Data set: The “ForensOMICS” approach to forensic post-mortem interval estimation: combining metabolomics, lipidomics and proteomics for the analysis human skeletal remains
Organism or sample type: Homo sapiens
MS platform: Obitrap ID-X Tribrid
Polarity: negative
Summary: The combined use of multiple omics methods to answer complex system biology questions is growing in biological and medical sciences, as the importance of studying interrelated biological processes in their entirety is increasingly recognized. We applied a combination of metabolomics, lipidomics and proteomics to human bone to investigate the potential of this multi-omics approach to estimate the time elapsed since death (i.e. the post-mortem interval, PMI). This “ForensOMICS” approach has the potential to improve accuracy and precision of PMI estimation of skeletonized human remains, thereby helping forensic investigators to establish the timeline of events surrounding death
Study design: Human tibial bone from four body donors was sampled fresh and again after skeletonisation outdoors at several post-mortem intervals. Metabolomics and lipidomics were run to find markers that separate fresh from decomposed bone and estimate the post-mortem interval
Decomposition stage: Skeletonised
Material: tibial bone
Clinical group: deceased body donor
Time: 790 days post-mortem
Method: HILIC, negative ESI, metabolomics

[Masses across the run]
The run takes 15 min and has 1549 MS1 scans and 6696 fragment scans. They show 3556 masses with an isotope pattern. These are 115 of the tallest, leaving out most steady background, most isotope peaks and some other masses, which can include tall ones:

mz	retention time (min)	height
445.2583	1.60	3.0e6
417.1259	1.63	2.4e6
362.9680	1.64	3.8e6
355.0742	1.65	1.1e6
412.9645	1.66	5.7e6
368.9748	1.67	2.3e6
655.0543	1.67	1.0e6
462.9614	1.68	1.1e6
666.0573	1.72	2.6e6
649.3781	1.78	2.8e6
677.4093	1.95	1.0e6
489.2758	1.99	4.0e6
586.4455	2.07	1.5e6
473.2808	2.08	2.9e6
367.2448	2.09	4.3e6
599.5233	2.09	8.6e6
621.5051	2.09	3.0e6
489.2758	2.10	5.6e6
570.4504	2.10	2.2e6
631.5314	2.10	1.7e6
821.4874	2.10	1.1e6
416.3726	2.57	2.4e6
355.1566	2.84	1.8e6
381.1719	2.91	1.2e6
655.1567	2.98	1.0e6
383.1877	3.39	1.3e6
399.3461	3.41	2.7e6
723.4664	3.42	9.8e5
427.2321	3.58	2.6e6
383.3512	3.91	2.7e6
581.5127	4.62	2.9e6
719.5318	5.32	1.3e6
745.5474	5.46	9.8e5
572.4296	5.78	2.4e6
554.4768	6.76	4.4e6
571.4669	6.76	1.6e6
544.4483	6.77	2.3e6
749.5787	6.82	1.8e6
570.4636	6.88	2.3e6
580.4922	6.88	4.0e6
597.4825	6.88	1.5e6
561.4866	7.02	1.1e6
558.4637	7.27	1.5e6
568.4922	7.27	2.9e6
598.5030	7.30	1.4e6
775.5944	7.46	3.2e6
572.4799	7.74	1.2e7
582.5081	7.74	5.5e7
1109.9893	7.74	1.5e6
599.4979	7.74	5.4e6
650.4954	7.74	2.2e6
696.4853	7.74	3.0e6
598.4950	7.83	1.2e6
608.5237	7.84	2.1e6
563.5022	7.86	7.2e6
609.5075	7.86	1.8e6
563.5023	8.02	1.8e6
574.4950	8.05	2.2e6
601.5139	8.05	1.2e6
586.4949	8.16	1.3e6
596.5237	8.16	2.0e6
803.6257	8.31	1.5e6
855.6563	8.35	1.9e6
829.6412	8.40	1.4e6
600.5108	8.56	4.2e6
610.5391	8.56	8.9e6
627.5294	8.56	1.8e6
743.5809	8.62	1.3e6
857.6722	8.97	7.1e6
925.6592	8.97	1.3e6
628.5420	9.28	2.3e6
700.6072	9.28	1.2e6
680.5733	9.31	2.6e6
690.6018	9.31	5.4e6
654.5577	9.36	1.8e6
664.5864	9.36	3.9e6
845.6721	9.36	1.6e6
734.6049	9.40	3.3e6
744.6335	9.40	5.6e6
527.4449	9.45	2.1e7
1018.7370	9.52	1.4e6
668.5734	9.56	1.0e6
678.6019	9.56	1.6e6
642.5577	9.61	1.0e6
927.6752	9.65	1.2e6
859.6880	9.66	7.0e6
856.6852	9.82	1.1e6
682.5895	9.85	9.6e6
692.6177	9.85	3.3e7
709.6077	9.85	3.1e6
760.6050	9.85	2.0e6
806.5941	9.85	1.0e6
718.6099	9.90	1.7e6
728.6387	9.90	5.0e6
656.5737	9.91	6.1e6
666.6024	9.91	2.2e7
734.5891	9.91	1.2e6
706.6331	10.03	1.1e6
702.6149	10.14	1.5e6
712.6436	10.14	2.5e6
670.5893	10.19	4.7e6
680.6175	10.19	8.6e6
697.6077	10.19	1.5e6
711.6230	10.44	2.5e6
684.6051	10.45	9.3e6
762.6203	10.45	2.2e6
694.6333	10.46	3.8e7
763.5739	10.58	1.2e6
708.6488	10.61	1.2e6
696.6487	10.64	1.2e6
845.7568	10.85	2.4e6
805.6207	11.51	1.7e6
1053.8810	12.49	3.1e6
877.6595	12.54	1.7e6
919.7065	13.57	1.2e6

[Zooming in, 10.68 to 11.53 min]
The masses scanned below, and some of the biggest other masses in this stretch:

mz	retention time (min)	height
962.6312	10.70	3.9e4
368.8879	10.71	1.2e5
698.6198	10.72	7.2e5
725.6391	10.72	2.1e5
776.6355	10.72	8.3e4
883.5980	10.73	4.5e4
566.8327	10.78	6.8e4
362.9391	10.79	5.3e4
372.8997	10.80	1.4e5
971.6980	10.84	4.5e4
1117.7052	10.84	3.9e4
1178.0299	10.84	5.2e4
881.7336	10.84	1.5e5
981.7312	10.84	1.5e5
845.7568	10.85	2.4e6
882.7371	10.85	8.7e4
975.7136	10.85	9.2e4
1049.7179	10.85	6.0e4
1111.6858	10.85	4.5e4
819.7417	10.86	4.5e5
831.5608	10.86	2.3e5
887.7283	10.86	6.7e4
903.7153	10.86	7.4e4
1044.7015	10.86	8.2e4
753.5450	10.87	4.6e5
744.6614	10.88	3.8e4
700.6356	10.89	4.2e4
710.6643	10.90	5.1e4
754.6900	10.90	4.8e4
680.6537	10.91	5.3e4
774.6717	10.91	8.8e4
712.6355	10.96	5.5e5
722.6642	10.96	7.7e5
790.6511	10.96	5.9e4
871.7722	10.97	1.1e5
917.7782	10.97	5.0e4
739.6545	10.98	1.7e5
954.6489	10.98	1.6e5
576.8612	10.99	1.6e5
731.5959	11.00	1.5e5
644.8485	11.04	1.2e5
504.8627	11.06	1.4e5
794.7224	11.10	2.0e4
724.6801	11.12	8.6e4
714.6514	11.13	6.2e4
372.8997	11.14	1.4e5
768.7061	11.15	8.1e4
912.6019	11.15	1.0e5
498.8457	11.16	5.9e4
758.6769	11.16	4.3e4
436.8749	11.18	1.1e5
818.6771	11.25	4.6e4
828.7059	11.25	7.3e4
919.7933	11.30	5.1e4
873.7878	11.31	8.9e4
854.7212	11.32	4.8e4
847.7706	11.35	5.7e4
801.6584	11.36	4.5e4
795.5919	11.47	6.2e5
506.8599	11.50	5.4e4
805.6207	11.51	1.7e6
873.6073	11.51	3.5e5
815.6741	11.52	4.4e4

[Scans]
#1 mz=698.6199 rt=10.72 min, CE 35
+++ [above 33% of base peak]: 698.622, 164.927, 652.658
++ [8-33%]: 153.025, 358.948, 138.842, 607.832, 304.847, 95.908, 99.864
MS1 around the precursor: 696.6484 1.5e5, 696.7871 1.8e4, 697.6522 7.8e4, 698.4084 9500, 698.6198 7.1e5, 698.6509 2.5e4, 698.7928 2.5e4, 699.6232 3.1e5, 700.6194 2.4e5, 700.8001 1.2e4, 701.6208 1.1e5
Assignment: Reads as inorganic or metal-containing ion. Estimated probability 0.65.

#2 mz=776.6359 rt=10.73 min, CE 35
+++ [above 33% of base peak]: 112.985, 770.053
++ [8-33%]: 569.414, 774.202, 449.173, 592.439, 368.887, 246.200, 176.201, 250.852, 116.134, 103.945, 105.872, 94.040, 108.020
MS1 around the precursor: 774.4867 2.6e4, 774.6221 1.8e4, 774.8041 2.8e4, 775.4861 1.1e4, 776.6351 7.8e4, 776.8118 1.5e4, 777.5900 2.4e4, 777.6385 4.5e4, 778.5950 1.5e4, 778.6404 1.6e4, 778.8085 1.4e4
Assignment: Best ion formula, uncertain: C45H87NNaO7-. Another ion of the same compound would help confirm this. Some main peaks are unassigned, so the spectrum may be mixed.

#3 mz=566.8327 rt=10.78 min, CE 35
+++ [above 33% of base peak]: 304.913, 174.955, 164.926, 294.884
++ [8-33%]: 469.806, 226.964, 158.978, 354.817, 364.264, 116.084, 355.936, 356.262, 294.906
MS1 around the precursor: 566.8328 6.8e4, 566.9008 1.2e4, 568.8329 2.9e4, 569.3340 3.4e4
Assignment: Reads as inorganic or metal-containing ion. Estimated probability 0.80.

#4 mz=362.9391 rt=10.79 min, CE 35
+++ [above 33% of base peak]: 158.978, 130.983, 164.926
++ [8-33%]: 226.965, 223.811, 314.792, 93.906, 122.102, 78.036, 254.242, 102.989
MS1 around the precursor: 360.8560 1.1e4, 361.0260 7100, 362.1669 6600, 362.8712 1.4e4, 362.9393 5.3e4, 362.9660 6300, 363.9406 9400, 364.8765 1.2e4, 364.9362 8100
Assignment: Reads as inorganic or metal-containing ion. Estimated probability 0.80.

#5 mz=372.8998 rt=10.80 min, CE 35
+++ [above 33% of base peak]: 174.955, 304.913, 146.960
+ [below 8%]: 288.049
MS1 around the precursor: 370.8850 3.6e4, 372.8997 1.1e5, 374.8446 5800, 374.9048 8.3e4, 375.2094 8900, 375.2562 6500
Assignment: Reads as inorganic or metal-containing ion. Estimated probability 0.80.

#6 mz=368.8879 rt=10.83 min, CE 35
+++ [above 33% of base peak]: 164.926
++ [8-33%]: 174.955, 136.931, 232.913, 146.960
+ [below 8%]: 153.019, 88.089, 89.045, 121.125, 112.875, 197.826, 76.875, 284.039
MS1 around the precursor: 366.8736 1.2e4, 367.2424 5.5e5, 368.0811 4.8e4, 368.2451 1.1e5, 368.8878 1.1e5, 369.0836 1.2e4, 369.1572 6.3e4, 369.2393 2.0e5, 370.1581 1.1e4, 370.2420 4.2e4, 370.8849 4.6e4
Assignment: Reads as inorganic or metal-containing ion. Estimated probability 0.80. The spectrum may be mixed.

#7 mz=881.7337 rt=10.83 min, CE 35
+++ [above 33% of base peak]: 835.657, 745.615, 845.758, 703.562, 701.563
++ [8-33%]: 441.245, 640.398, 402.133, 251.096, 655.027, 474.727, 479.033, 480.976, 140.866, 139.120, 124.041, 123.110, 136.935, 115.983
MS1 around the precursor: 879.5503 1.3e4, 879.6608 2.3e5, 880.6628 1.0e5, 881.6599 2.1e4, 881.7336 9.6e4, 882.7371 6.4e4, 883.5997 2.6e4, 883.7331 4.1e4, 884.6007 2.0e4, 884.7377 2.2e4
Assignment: Best ion formula, uncertain: C54H102ClO6-. Another ion of the same compound would help confirm this. Some main peaks are unassigned, so the spectrum may be mixed.

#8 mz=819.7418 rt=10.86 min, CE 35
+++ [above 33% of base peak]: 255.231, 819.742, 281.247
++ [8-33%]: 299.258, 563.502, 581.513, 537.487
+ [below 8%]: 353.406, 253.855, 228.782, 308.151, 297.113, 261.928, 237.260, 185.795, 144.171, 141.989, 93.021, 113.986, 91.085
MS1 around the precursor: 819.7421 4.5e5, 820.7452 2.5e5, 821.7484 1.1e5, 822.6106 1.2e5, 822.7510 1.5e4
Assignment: Tentatively 9-(9-hexadecanoyloxyoctadecanoyloxy)octadecanoic acid, CCCCCCCCCCCCCCCC(=O)OC(CCCCCCCCC)CCCCCCCC(=O)OC(CCCCCCCCC)CCCCCCCC(=O)O or a related isomer (C52H100O6, [M-H]-). Estimated probability 0.51.
Possible structures for C52H100O6 [M-H]- (probability):
9-(9-hexadecanoyloxyoctadecanoyloxy)octadecanoic acid, CCCCCCCCCCCCCCCC(=O)OC(CCCCCCCCC)CCCCCCCC(=O)OC(CCCCCCCCC)CCCCCCCC(=O)O 0.13
something else 0.87
Annotated peaks:
819.742 = precursor
581.513 = C36H69O5-
563.502 = C36H67O4-
537.487 = C34H65O4-
299.258 = C18H35O3-
281.247 = C18H33O2-
255.231 = C16H31O2-

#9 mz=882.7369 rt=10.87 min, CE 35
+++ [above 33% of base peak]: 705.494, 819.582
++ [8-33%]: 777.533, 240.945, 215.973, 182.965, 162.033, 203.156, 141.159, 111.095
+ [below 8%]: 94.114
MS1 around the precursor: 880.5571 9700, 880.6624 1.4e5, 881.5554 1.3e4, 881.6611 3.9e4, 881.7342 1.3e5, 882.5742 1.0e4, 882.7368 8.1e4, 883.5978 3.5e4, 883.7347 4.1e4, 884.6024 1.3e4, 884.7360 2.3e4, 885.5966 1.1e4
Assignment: Best ion formula, uncertain: C52H100NO9-. Another ion of the same compound would help confirm this. Some main peaks are unassigned, so the spectrum may be mixed.

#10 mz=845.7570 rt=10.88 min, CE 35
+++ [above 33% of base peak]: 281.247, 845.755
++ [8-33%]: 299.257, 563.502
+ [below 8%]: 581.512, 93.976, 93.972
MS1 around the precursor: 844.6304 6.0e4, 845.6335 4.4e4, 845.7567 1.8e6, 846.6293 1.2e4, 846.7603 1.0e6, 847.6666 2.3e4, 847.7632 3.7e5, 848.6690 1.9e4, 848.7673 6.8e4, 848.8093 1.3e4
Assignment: Best ion formula, uncertain: C54H101O6-. Estimated probability 0.71.
Annotated peaks:
845.755 = precursor
581.512 = C36H69O5-
563.502 = C36H67O4-
299.257 = C18H35O3-
281.247 = C18H33O2-

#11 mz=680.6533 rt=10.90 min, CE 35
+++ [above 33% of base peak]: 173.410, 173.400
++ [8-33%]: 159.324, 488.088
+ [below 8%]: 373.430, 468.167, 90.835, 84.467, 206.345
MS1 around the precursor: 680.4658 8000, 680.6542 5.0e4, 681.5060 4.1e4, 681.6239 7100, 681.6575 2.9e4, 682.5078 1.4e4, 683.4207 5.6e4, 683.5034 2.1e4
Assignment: Best ion formula, uncertain: C43H86NO4-. Another ion of the same compound would help confirm this. Some main peaks are unassigned, so the spectrum may be mixed.

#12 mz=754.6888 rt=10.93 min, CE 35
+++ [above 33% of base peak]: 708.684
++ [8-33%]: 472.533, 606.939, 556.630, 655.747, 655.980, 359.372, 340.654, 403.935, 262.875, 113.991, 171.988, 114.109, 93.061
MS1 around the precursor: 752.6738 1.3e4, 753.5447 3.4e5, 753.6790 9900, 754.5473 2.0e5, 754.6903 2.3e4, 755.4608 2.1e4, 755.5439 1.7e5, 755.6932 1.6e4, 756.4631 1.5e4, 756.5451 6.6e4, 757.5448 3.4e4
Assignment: Best ion formula, uncertain: C46H92NO6-. The spectrum may be mixed.

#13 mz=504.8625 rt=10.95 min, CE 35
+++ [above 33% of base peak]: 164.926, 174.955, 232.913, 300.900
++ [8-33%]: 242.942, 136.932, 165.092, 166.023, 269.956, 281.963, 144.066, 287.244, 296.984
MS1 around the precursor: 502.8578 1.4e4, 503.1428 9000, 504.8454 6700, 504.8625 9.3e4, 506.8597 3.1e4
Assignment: Reads as inorganic or metal-containing ion. Estimated probability 0.80.

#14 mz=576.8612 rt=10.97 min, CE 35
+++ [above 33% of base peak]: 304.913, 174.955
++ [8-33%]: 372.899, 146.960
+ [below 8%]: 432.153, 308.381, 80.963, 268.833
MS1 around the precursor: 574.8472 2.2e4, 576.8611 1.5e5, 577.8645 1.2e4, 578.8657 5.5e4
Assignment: Reads as inorganic or metal-containing ion. Estimated probability 0.80.

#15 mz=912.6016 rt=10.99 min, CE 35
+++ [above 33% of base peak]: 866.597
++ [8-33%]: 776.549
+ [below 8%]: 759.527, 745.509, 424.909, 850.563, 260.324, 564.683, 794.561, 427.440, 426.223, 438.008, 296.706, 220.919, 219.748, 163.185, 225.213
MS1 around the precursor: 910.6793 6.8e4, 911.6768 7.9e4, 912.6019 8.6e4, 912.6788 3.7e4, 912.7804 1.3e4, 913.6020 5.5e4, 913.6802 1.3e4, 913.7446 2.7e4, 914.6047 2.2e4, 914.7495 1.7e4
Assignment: Best ion formula, uncertain: C49H87NO12P-. Another ion of the same compound would help confirm this.

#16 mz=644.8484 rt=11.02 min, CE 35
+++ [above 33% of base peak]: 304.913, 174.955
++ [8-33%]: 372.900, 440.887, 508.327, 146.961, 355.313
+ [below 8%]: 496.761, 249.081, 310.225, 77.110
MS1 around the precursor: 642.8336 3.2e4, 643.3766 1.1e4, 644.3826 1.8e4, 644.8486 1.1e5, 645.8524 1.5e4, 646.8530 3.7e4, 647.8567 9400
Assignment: Reads as inorganic or metal-containing ion. Estimated probability 0.80.

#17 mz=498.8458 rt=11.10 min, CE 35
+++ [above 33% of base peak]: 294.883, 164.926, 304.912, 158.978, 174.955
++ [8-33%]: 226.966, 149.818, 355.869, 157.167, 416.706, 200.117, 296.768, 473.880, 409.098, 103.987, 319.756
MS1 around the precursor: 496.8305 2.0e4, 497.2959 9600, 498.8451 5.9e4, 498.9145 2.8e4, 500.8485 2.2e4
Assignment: Reads as inorganic or metal-containing ion. Estimated probability 0.80.

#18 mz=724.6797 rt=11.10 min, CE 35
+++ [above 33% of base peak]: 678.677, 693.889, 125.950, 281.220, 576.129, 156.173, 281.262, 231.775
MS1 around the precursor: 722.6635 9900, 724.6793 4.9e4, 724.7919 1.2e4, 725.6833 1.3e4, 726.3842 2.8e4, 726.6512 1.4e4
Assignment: Best ion formula, uncertain: C45H90NO5-. Some main peaks are unassigned, so the spectrum may be mixed.

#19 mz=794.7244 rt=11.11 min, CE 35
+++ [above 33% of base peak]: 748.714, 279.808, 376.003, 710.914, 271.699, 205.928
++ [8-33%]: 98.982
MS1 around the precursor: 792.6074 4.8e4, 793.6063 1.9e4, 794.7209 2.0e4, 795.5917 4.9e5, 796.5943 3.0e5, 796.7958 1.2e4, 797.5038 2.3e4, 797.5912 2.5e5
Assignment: A weak lead: Cer 48:1;O3, C48H95NO4, [M+HCOO]-. Some main peaks are unassigned, so the spectrum may be mixed.

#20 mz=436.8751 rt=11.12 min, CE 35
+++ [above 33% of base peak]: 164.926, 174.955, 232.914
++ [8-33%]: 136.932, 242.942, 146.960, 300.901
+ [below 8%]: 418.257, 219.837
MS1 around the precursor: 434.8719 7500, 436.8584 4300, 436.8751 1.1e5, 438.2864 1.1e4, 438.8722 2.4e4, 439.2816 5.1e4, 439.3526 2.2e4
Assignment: Reads as inorganic or metal-containing ion. Estimated probability 0.80.

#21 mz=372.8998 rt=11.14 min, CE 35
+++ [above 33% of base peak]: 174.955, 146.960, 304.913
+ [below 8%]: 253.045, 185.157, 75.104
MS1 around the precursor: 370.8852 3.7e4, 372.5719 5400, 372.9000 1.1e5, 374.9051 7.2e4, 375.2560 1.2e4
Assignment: Reads as inorganic or metal-containing ion. Estimated probability 0.80.

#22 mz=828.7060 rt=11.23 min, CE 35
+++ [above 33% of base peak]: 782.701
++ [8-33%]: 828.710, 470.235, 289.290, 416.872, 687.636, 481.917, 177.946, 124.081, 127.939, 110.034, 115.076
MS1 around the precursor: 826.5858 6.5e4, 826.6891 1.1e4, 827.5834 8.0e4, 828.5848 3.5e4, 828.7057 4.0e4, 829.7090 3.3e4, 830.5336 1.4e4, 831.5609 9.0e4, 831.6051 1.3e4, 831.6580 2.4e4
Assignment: Best ion formula, uncertain: C52H94NO6-. Estimated probability 0.55.
Annotated peaks:
828.710 = precursor
782.701 = C51H92NO4- (CH2O2 lost)
289.290 = C21H37-
115.076 = C6H11O2-

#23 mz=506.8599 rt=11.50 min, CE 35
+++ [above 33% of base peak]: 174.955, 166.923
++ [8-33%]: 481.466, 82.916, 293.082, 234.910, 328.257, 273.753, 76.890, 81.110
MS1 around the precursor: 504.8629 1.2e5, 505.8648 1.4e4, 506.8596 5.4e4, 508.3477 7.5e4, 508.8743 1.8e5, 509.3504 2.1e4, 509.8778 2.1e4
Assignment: Reads as inorganic or metal-containing ion. Estimated probability 0.65.

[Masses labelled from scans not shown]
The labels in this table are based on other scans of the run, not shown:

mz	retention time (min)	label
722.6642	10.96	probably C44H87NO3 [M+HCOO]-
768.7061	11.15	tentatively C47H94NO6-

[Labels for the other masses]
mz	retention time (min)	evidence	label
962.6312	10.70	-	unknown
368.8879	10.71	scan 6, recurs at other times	probably an inorganic or metal-containing ion (perhaps background, or a peak's tail)
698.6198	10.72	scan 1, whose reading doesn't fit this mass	unknown
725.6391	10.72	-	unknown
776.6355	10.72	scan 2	tentatively C45H87NNaO7- (the spectrum may be mixed)
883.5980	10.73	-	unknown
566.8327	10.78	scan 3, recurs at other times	probably an inorganic or metal-containing ion (perhaps background, or a peak's tail)
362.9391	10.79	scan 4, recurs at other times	probably an inorganic or metal-containing ion (perhaps background, or a peak's tail)
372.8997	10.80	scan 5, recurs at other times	probably an inorganic or metal-containing ion (perhaps background, or a peak's tail)
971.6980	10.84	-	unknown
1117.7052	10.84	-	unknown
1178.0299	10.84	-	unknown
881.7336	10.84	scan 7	tentatively C54H102ClO6- (the spectrum may be mixed)
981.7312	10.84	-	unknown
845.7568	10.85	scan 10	tentatively C54H101O6-
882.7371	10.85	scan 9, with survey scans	probably an isotope peak of 881.7336, and not the ion that its scan alone suggests
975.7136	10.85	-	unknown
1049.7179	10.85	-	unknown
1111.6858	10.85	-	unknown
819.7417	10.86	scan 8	tentatively 9-(9-hexadecanoyloxyoctadecanoyloxy)octadecanoic acid or an isomer, C52H100O6 [M-H]-
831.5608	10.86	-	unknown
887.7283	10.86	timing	probably [M-H+HCOONa]- of the molecule that gives 819.7417 (C52H100O6)
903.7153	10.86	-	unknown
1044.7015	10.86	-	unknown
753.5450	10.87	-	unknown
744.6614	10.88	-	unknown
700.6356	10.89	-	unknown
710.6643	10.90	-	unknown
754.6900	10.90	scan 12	tentatively C46H92NO6- (the spectrum may be mixed)
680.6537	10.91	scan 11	tentatively C43H86NO4- (the spectrum may be mixed)
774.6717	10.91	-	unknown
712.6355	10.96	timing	probably [M+Cl]- of the molecule that gives 722.6642 (C44H87NO3)
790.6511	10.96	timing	probably [M+HCOO+HCOONa]- of the molecule that gives 722.6642 (C44H87NO3)
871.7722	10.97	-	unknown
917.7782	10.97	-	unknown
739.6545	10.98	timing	probably [M+NO3]- of the molecule that gives 722.6642 (C44H87NO3)
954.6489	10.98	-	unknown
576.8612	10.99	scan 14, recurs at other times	probably an inorganic or metal-containing ion (perhaps background, or a peak's tail)
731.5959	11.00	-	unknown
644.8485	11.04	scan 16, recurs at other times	probably an inorganic or metal-containing ion (perhaps background, or a peak's tail)
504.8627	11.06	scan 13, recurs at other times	probably an inorganic or metal-containing ion (perhaps background, or a peak's tail)
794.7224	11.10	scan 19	tentatively Cer 48:1;O3, C48H95NO4 [M+HCOO]- (the spectrum may be mixed)
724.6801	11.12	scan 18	tentatively C45H90NO5- (the spectrum may be mixed)
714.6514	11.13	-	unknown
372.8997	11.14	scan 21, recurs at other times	probably an inorganic or metal-containing ion (perhaps background, or a peak's tail)
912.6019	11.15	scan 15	tentatively C49H87NO12P-
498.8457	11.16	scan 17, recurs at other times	probably an inorganic or metal-containing ion (perhaps background, or a peak's tail)
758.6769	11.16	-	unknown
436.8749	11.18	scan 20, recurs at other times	probably an inorganic or metal-containing ion (perhaps background, or a peak's tail)
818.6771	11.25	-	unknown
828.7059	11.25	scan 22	tentatively C52H94NO6-
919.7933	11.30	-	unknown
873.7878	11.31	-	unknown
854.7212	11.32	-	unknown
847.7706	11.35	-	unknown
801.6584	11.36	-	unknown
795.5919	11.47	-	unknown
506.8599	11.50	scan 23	probably an inorganic or metal-containing ion
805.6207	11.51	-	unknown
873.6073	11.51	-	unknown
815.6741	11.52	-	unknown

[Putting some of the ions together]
- At 10.86 min, 2 masses probably come from one molecule, tentatively 9-(9-hexadecanoyloxyoctadecanoyloxy)octadecanoic acid or an isomer (C52H100O6): 819.7417 [M-H]- and 887.7283 [M-H+HCOONa]-.
- At 10.96 min, 4 masses probably come from one molecule, C44H87NO3: 722.6642 [M+HCOO]-, 712.6355 [M+Cl]-, 739.6545 [M+NO3]- and 790.6511 [M+HCOO+HCOONa]-.